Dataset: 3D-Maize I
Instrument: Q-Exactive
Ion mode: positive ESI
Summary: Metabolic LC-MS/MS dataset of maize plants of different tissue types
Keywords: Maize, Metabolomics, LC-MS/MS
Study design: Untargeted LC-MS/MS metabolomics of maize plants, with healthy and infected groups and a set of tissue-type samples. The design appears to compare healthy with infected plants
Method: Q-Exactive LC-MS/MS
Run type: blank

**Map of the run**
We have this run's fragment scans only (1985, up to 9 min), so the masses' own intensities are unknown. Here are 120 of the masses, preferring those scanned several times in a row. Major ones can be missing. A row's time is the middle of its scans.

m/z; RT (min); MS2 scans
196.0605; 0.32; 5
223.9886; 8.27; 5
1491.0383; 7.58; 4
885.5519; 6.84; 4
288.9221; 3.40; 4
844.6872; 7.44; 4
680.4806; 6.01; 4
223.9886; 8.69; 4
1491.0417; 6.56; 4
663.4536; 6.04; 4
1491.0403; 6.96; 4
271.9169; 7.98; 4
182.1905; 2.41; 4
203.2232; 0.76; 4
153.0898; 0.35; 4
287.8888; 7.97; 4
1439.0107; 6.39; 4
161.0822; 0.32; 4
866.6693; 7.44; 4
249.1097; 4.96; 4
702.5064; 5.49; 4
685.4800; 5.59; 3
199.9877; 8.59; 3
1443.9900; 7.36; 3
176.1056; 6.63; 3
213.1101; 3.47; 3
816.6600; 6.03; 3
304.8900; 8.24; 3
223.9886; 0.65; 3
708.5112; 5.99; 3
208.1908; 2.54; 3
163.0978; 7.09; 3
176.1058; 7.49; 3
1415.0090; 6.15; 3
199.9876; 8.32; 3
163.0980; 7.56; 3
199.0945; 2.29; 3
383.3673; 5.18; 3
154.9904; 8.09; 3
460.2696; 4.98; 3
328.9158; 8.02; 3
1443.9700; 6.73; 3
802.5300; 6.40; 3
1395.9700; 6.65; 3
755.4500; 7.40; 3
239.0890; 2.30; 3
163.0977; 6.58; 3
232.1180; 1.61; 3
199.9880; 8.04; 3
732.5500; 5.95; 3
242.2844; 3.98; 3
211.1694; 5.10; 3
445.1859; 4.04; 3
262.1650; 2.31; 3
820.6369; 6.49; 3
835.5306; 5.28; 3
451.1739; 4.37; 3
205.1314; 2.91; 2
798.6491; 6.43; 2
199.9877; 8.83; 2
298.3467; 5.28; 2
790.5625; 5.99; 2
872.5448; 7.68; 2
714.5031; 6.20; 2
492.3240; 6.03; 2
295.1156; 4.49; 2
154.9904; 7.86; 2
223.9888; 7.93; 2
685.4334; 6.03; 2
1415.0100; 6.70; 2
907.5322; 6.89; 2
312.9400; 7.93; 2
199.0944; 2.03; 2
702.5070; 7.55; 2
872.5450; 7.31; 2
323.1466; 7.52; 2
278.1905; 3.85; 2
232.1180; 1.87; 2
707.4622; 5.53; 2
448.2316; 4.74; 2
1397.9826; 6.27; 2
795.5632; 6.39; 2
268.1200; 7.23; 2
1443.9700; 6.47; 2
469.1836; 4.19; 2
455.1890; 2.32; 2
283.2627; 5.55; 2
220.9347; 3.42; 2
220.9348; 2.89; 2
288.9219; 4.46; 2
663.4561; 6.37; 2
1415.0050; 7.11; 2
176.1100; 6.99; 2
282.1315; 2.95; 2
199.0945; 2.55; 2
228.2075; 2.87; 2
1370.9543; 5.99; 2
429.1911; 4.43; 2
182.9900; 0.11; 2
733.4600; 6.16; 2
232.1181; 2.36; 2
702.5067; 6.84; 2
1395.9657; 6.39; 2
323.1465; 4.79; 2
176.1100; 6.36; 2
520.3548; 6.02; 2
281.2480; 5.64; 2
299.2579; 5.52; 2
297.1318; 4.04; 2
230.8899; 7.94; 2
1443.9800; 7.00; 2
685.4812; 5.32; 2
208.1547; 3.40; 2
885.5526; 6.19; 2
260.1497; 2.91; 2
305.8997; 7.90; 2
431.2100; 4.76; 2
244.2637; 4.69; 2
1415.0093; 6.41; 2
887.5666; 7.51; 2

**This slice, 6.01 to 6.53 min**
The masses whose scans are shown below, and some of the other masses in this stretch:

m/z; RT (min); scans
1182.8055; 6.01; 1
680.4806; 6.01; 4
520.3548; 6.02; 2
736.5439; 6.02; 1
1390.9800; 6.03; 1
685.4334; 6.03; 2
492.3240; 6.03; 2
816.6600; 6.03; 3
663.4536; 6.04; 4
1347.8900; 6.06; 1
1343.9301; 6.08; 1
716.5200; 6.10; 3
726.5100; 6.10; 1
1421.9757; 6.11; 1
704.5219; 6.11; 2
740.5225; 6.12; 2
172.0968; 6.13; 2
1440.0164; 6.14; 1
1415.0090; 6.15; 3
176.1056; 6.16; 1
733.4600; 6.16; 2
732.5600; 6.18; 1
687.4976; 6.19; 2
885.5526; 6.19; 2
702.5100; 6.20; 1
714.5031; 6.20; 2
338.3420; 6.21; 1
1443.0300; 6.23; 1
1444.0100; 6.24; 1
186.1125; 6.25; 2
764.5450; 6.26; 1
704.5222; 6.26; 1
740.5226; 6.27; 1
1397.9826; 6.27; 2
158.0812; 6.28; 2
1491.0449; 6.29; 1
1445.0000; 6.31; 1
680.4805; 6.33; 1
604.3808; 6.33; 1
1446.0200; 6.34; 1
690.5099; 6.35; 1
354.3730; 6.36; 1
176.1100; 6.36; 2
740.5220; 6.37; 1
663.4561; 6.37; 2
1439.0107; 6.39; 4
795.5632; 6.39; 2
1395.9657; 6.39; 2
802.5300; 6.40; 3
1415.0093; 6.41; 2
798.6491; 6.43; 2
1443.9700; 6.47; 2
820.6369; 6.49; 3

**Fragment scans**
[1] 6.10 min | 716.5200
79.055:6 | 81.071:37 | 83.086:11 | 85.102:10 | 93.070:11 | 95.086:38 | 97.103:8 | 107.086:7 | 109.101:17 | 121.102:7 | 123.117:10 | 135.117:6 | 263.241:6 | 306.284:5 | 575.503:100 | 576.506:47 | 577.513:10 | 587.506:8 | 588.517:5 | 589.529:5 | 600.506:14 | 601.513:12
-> phosphatidylethanolamine; PE 34:2; C39H74NO8P; [M+H]+.
Assigned peaks: m/z 79.055 C6H7+ | m/z 81.071 C6H9+ | m/z 83.086 C6H11+ | m/z 85.102 C6H13+ | m/z 93.070 C7H9+ | m/z 95.086 C7H11+ | m/z 107.086 C8H11+ | m/z 109.101 C8H13+ | m/z 121.102 C9H13+ | m/z 123.117 C9H15+ | m/z 135.117 C10H15+ | m/z 575.503 C37H67O4+ | m/z 587.506 C38H67O4+ | m/z 588.517 C34H71NO4P+

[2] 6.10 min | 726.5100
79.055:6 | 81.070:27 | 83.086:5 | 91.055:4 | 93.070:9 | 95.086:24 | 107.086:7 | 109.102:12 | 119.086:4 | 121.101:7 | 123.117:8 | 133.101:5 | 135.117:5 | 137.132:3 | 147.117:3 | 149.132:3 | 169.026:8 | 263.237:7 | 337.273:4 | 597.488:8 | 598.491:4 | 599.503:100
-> Tentative composition C40H73NO8P+. Estimated probability 0.68.
Assigned peaks: m/z 79.055 C6H7+ | m/z 81.070 C6H9+ | m/z 83.086 C6H11+ | m/z 93.070 C7H9+ | m/z 95.086 C7H11+ | m/z 107.086 C8H11+ | m/z 109.102 C8H13+ | m/z 121.101 C9H13+ | m/z 123.117 C9H15+ | m/z 133.101 C10H13+ | m/z 135.117 C10H15+ | m/z 169.026 C4H10O5P+ | m/z 263.237 C18H31O+ | m/z 337.273 C21H37O3+ | m/z 599.503 C39H67O4+

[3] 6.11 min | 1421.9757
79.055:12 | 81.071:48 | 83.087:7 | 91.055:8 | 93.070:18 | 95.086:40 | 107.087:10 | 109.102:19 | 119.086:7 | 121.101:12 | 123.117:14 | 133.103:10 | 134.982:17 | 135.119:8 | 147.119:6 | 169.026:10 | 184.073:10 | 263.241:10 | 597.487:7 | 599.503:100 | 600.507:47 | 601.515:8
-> Tentative composition C80H143O16P2+. Another ion of the same compound would help confirm this. Estimated probability 0.88.
Assigned peaks: m/z 79.055 C6H7+ | m/z 81.071 C6H9+ | m/z 91.055 C7H7+ | m/z 93.070 C7H9+ | m/z 95.086 C7H11+ | m/z 109.102 C8H13+ | m/z 119.086 C9H11+ | m/z 121.101 C9H13+ | m/z 123.117 C9H15+ | m/z 169.026 C4H10O5P+

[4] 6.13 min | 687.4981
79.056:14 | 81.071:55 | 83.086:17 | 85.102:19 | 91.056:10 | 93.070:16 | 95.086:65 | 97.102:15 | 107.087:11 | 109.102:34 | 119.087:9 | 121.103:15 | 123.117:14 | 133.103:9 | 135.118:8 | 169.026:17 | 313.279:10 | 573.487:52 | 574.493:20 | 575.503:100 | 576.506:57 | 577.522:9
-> Ion C38H72O8P+, likely [M+H]+ of C38H71O8P; structure open. Estimated probability 0.96. Likely class: Glycerophospholipids.
Assigned peaks: m/z 81.071 C6H9+ | m/z 83.086 C6H11+ | m/z 85.102 C6H13+ | m/z 93.070 C7H9+ | m/z 95.086 C7H11+ | m/z 97.102 C7H13+ | m/z 109.102 C8H13+ | m/z 119.087 C9H11+ | m/z 123.117 C9H15+ | m/z 169.026 C4H10O5P+ | m/z 573.487 C37H65O4+ | m/z 575.503 C37H67O4+ | m/z 577.522 C37H69O4+

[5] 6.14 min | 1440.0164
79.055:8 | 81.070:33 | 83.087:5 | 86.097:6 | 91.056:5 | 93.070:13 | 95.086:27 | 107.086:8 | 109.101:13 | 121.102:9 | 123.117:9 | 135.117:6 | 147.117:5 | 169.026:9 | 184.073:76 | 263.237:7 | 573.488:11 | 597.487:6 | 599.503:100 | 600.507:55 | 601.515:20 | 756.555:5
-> By mass alone: 135.117 C10H15+, 123.117 C9H15+, 121.102 C9H13+, 109.101 C8H13+, 107.086 C8H11+, 95.086 C7H11+, 93.070 C7H9+, 86.097 C5H12N+, 81.070 C6H9+, 79.055 C6H7+.

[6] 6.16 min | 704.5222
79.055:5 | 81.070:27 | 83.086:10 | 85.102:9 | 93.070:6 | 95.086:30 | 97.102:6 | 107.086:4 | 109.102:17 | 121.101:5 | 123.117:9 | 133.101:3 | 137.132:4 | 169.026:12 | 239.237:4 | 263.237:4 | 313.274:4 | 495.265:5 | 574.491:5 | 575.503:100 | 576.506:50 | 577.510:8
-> The ion is C38H75NO8P+. Estimated probability 0.97. Likely class: Glycerophospholipids.
Assigned peaks: m/z 79.055 C6H7+ | m/z 81.070 C6H9+ | m/z 83.086 C6H11+ | m/z 85.102 C6H13+ | m/z 93.070 C7H9+ | m/z 95.086 C7H11+ | m/z 97.102 C7H13+ | m/z 107.086 C8H11+ | m/z 109.102 C8H13+ | m/z 121.101 C9H13+ | m/z 123.117 C9H15+ | m/z 169.026 C4H10O5P+ | m/z 575.503 C37H67O4+

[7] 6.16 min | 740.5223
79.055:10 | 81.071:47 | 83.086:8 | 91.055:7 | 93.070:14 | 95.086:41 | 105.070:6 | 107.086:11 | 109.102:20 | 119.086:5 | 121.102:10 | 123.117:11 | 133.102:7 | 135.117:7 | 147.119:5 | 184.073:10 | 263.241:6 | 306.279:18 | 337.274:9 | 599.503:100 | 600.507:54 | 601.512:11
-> The ion is C41H75NO8P+. Estimated probability 1.00. Likely class: Glycerophospholipids.
Assigned peaks: m/z 79.055 C6H7+ | m/z 81.071 C6H9+ | m/z 83.086 C6H11+ | m/z 91.055 C7H7+ | m/z 93.070 C7H9+ | m/z 95.086 C7H11+ | m/z 105.070 C8H9+ | m/z 107.086 C8H11+ | m/z 109.102 C8H13+ | m/z 119.086 C9H11+ | m/z 121.102 C9H13+ | m/z 123.117 C9H15+ | m/z 133.102 C10H13+ | m/z 135.117 C10H15+ | m/z 184.073 C5H15NO4P+ | m/z 306.279 C20H36NO+ | m/z 337.274 C21H37O3+ | m/z 599.503 C39H67O4+

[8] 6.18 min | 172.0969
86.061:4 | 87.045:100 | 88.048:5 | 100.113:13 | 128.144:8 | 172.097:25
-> The ion is C8H14NO3+. Estimated probability 0.99.
Assigned peaks: m/z 87.045 C4H7O2+ (C4H7NO lost) | m/z 100.113 C6H14N+ (C2O3 lost) | m/z 172.097 precursor

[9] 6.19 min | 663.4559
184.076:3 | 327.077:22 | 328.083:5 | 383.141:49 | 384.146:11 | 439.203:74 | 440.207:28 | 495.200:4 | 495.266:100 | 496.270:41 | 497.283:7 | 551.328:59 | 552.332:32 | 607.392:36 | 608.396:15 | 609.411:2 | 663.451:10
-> [M+H]+, C42H63O4P, CC(C)(C)c1ccc(OP(=O)(Oc2ccc(C(C)(C)C)cc2C(C)(C)C)Oc2ccc(C(C)(C)C)cc2C(C)(C)C)c(C(C)(C)C)c1, Tris(2,4-di-tert-butylphenyl)phosphate [level 2].
Assigned peaks: m/z 327.077 C18H16O4P+ | m/z 383.141 C22H24O4P+ | m/z 439.203 C26H32O4P+ | m/z 495.266 C30H40O4P+ | m/z 551.328 C34H48O4P+ | m/z 607.392 C38H56O4P+ (C4H8 lost) | m/z 663.451 precursor

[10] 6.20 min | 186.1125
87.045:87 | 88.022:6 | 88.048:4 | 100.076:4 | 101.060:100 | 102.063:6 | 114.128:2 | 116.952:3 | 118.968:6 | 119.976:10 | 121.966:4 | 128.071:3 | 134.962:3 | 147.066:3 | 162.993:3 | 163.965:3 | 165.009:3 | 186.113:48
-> The ion is C9H16NO3+. Estimated probability 0.99.
Assigned peaks: m/z 87.045 C4H7O2+ (C5H9NO lost) | m/z 100.076 C5H10NO+ (C4H6O2 lost) | m/z 101.060 C5H9O2+ (C4H7NO lost) | m/z 186.113 precursor

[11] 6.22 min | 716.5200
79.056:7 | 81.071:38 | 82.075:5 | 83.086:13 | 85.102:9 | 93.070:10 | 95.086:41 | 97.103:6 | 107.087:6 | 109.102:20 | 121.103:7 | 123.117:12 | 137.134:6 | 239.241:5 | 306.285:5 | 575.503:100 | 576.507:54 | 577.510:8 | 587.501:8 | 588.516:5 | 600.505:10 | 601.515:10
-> PE 34:2, C39H74NO8P, [M+H]+; phosphatidylethanolamine by its class-specific fragments.
Assigned peaks: m/z 81.071 C6H9+ | m/z 83.086 C6H11+ | m/z 85.102 C6H13+ | m/z 93.070 C7H9+ | m/z 95.086 C7H11+ | m/z 109.102 C8H13+ | m/z 123.117 C9H15+ | m/z 575.503 C37H67O4+ | m/z 588.516 C34H71NO4P+ | m/z 600.505 C38H66NO4+

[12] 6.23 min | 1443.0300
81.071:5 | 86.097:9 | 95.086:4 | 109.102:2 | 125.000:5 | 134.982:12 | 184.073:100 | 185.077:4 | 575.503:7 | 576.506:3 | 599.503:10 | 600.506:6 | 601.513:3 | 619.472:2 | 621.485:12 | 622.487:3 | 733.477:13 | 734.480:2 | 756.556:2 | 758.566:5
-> By mass alone: 86.097 C5H12N+, 81.071 C6H9+.

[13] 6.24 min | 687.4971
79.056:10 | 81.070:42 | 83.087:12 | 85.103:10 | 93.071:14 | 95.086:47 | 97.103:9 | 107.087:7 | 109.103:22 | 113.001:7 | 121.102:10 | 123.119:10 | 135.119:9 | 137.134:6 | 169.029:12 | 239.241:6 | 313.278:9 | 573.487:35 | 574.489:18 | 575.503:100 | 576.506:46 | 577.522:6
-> Ion C38H72O8P+, likely [M+H]+ of C38H71O8P; structure open. Estimated probability 0.96. Likely class: Glycerophospholipids.
Assigned peaks: m/z 81.070 C6H9+ | m/z 93.071 C7H9+ | m/z 95.086 C7H11+ | m/z 121.102 C9H13+ | m/z 573.487 C37H65O4+ | m/z 575.503 C37H67O4+ | m/z 577.522 C37H69O4+

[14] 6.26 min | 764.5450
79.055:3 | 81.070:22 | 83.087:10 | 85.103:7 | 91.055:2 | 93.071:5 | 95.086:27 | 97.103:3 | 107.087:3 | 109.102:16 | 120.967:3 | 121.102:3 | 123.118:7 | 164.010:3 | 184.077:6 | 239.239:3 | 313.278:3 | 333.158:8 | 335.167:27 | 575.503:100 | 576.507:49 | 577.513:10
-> PG 34:2, C40H75O10P, [M+NH4]+; phosphatidylglycerol (or its isomer BMP) by its class-specific fragments.
Assigned peaks: m/z 81.070 C6H9+ | m/z 93.071 C7H9+ | m/z 95.086 C7H11+ | m/z 109.102 C8H13+ | m/z 184.077 C12H10NO+ | m/z 335.167 C22H23O3+ | m/z 575.503 C37H67O4+

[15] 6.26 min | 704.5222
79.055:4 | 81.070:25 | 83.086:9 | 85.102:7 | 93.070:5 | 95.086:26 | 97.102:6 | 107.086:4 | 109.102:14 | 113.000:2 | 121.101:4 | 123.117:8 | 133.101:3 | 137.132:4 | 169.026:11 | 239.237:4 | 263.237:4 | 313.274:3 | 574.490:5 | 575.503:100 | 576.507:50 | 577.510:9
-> The ion is C38H75NO8P+. Estimated probability 1.00.
Assigned peaks: m/z 81.070 C6H9+ | m/z 83.086 C6H11+ | m/z 85.102 C6H13+ | m/z 93.070 C7H9+ | m/z 95.086 C7H11+ | m/z 97.102 C7H13+ | m/z 107.086 C8H11+ | m/z 109.102 C8H13+ | m/z 121.101 C9H13+ | m/z 123.117 C9H15+ | m/z 169.026 C4H10O5P+ | m/z 239.237 C16H31O+ | m/z 575.503 C37H67O4+

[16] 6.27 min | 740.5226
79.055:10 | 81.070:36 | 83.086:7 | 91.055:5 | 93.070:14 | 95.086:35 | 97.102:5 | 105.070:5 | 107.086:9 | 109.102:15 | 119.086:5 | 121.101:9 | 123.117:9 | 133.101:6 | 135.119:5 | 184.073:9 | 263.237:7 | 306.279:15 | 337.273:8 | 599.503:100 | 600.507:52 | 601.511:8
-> The ion is C41H75NO8P+. Estimated probability 1.00. Likely class: Glycerophospholipids.
Assigned peaks: m/z 79.055 C6H7+ | m/z 81.070 C6H9+ | m/z 83.086 C6H11+ | m/z 91.055 C7H7+ | m/z 93.070 C7H9+ | m/z 95.086 C7H11+ | m/z 97.102 C7H13+ | m/z 105.070 C8H9+ | m/z 107.086 C8H11+ | m/z 109.102 C8H13+ | m/z 119.086 C9H11+ | m/z 121.101 C9H13+ | m/z 123.117 C9H15+ | m/z 133.101 C10H13+ | m/z 184.073 C5H15NO4P+ | m/z 263.237 C18H31O+ | m/z 306.279 C20H36NO+ | m/z 337.273 C21H37O3+ | m/z 599.503 C39H67O4+

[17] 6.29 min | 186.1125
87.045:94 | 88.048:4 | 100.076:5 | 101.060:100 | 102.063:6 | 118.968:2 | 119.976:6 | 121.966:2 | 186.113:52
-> The ion is C9H16NO3+. Estimated probability 0.99.
Assigned peaks: m/z 87.045 C4H7O2+ (C5H9NO lost) | m/z 100.076 C5H10NO+ (C4H6O2 lost) | m/z 101.060 C5H9O2+ (C4H7NO lost) | m/z 186.113 precursor

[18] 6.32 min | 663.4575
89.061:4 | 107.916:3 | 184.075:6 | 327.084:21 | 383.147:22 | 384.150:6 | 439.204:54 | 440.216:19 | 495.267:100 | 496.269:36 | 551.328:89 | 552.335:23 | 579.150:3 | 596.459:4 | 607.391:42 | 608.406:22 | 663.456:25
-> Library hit: Tris(2,4-di-tert-butylphenyl)phosphate; C42H63O4P; [M+H]+; CC(C)(C)c1ccc(OP(=O)(Oc2ccc(C(C)(C)C)cc2C(C)(C)C)Oc2ccc(C(C)(C)C)cc2C(C)(C)C)c(C(C)(C)C)c1.
Assigned peaks: m/z 439.204 C26H32O4P+ | m/z 495.267 C30H40O4P+ | m/z 551.328 C34H48O4P+ | m/z 552.335 C34H49O4P+• | m/z 607.391 C38H56O4P+ (C4H8 lost) | m/z 663.456 precursor

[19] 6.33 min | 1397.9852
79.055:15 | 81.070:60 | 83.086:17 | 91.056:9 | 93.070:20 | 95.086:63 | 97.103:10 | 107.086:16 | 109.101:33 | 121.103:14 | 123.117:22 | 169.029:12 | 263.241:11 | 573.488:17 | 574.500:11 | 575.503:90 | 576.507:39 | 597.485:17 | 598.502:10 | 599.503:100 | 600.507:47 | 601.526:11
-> By mass alone: 123.117 C9H15+, 109.101 C8H13+, 107.086 C8H11+, 95.086 C7H11+, 93.070 C7H9+, 83.086 C6H11+, 81.070 C6H9+, 79.055 C6H7+.

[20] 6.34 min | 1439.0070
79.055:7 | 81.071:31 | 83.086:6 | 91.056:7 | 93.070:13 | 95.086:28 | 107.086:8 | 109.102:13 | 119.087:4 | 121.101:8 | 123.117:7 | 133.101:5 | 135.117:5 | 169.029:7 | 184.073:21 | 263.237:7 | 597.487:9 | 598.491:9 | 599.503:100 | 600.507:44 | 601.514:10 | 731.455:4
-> Tentative composition C80H146NO16P2+. Another ion of the same compound would help confirm this. Some main peaks are unassigned, so the spectrum may be mixed.

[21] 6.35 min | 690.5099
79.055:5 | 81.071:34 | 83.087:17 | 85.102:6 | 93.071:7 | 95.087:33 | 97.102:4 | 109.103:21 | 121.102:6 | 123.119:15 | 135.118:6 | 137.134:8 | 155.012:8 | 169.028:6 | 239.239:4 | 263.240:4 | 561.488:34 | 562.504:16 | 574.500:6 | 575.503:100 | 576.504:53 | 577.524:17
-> The ion is C37H73NO8P+. Estimated probability 0.96. Likely class: Glycerophospholipids.
Assigned peaks: m/z 79.055 C6H7+ | m/z 85.102 C6H13+ | m/z 93.071 C7H9+ | m/z 97.102 C7H13+ | m/z 121.102 C9H13+ | m/z 135.118 C10H15+ | m/z 155.012 C3H8O5P+ | m/z 561.488 C36H65O4+ | m/z 574.500 C33H69NO4P+ | m/z 576.504 C36H66NO4+

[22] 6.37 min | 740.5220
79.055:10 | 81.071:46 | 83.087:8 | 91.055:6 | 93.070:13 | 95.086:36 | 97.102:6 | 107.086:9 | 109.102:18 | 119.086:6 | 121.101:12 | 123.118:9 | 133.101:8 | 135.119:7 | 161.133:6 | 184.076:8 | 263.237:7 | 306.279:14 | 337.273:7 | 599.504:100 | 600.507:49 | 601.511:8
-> The ion is C41H75NO8P+. Estimated probability 1.00.
Assigned peaks: m/z 79.055 C6H7+ | m/z 81.071 C6H9+ | m/z 91.055 C7H7+ | m/z 93.070 C7H9+ | m/z 95.086 C7H11+ | m/z 97.102 C7H13+ | m/z 107.086 C8H11+ | m/z 109.102 C8H13+ | m/z 119.086 C9H11+ | m/z 121.101 C9H13+ | m/z 133.101 C10H13+ | m/z 161.133 C12H17+ | m/z 184.076 C12H10NO+ | m/z 263.237 C18H31O+ | m/z 306.279 C20H36NO+ | m/z 337.273 C21H37O3+ | m/z 599.504 C39H67O4+

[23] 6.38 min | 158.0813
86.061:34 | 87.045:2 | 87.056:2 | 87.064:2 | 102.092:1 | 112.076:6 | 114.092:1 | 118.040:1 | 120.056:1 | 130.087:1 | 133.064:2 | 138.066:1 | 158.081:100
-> The ion is C7H12NO3+. Estimated probability 1.00.
Assigned peaks: m/z 86.061 C4H8NO+ (C3H4O2 lost) | m/z 87.045 C4H7O2+ (C3H5NO lost) | m/z 112.076 C6H10NO+ (CH2O2 lost) | m/z 158.081 precursor

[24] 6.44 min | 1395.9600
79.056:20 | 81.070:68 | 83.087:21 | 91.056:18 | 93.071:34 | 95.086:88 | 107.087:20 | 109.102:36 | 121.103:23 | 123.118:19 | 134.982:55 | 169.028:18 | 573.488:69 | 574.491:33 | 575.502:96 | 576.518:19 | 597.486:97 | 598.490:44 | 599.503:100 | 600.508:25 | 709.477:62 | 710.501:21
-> The ion is C76H142NaO16P2+. Another ion of the same compound would help confirm this. Some main peaks are unassigned, so the spectrum may be mixed.

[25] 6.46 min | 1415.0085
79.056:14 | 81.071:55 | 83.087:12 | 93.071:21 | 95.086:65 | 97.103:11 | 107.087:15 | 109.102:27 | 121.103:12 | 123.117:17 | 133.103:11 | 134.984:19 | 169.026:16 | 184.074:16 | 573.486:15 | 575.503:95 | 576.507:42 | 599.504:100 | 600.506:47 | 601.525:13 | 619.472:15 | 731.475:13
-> By mass alone: 123.117 C9H15+, 109.102 C8H13+, 95.086 C7H11+, 81.071 C6H9+.

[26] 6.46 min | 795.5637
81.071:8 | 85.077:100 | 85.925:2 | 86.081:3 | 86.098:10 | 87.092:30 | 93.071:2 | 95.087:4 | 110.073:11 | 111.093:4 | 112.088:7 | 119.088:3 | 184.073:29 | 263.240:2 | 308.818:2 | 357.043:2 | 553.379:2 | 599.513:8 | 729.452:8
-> Tentative composition C42H81N2NaO8P+. Another ion of the same compound would help confirm this. Estimated probability 0.85.
Assigned peaks: m/z 81.071 C6H9+ | m/z 85.077 C4H9N2+ | m/z 87.092 C4H11N2+

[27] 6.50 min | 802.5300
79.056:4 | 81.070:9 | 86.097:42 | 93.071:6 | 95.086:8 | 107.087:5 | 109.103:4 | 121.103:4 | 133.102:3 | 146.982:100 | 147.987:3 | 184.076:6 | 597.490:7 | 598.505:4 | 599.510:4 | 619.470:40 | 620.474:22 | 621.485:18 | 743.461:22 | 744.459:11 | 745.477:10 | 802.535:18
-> Losses from the precursor: C3H9N to 743.461. By mass alone: 95.086 C7H11+, 93.071 C7H9+, 86.097 C5H12N+, 81.070 C6H9+.

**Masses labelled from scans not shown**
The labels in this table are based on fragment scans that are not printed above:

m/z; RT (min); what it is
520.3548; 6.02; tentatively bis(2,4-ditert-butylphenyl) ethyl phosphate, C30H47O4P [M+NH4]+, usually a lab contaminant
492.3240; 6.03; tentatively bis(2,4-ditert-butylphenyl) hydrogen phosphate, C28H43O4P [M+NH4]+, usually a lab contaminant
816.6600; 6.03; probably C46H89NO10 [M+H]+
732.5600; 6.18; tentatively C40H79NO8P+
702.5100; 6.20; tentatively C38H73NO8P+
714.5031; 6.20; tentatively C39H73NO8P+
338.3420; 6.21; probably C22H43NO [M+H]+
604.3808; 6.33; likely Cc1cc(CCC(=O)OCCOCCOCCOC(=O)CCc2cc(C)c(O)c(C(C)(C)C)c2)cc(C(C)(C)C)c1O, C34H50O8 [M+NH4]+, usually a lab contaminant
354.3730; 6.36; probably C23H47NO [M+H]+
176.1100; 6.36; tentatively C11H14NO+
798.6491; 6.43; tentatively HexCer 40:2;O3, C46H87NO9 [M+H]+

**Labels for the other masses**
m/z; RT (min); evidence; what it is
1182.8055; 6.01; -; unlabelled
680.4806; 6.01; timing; probably [M+NH4]+ of the molecule that gives 663.4536 (putatively Tris(2,4-di-tert-butylphenyl)phosphate), usually a lab contaminant
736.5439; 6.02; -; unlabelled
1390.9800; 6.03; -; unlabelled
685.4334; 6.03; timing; probably [M+Na]+ of the molecule that gives 663.4536 (putatively Tris(2,4-di-tert-butylphenyl)phosphate), usually a lab contaminant
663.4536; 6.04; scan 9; putatively Tris(2,4-di-tert-butylphenyl)phosphate, C42H63O4P [M+H]+, usually a lab contaminant
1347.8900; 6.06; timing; probably [2M+Na]+ of the molecule that gives 663.4536 (putatively Tris(2,4-di-tert-butylphenyl)phosphate), usually a lab contaminant
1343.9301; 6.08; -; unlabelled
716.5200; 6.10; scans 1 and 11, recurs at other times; PE 34:2, C39H74NO8P [M+H]+ (perhaps background, or a peak's tail)
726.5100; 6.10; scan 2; tentatively C40H73NO8P+
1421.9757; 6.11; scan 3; tentatively C80H143O16P2+
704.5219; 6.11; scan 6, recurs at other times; C38H75NO8P+ (perhaps background, or a peak's tail)
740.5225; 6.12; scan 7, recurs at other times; C41H75NO8P+ (perhaps background, or a peak's tail)
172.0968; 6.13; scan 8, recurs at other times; C8H14NO3+ (perhaps background, or a peak's tail)
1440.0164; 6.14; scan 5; unlabelled
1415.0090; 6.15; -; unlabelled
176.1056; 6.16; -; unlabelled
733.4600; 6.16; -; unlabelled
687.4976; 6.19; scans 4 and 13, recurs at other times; probably C38H71O8P [M+H]+ (perhaps background, or a peak's tail)
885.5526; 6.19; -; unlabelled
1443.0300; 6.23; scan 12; unlabelled
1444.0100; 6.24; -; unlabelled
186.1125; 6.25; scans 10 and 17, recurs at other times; C9H16NO3+ (perhaps background, or a peak's tail)
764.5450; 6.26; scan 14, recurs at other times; PG 34:2 or its isomer BMP, C40H75O10P [M+NH4]+ (perhaps background, or a peak's tail)
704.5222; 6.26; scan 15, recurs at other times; C38H75NO8P+ (perhaps background, or a peak's tail)
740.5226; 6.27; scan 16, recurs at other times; C41H75NO8P+ (perhaps background, or a peak's tail)
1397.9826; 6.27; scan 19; unlabelled
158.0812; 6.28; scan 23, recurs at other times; C7H12NO3+ (perhaps background, or a peak's tail)
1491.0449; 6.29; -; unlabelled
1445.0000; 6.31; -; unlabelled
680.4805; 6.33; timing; probably [M+NH4]+ of the molecule that gives 663.4561 (putatively Tris(2,4-di-tert-butylphenyl)phosphate), usually a lab contaminant
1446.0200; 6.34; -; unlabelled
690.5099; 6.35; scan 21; C37H73NO8P+
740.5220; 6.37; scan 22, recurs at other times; C41H75NO8P+ (perhaps background, or a peak's tail)
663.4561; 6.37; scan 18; putatively Tris(2,4-di-tert-butylphenyl)phosphate, C42H63O4P [M+H]+, usually a lab contaminant
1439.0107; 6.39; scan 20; tentatively C80H146NO16P2+ (the spectrum may be mixed)
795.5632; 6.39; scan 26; tentatively C42H81N2NaO8P+
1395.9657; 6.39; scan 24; probably C76H142NaO16P2+ (the spectrum may be mixed)
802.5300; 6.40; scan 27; unlabelled
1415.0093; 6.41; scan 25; unlabelled
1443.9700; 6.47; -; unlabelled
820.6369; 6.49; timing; probably [M+Na]+ of the molecule that gives 798.6491 (tentatively HexCer 40:2;O3)

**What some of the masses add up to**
- At 6.04 min, 4 masses probably come from one molecule, putatively Tris(2,4-di-tert-butylphenyl)phosphate (C42H63O4P), usually a lab contaminant: 663.4536 [M+H]+, 685.4334 [M+Na]+, 680.4806 [M+NH4]+ and 1347.8900 [2M+Na]+.
- At 6.37 min, 2 masses probably come from one molecule, putatively Tris(2,4-di-tert-butylphenyl)phosphate (C42H63O4P), usually a lab contaminant: 663.4561 [M+H]+ and 680.4805 [M+NH4]+.
- At 6.43 min, 2 masses probably come from one molecule, tentatively HexCer 40:2;O3 (C46H87NO9): 798.6491 [M+H]+ and 820.6369 [M+Na]+.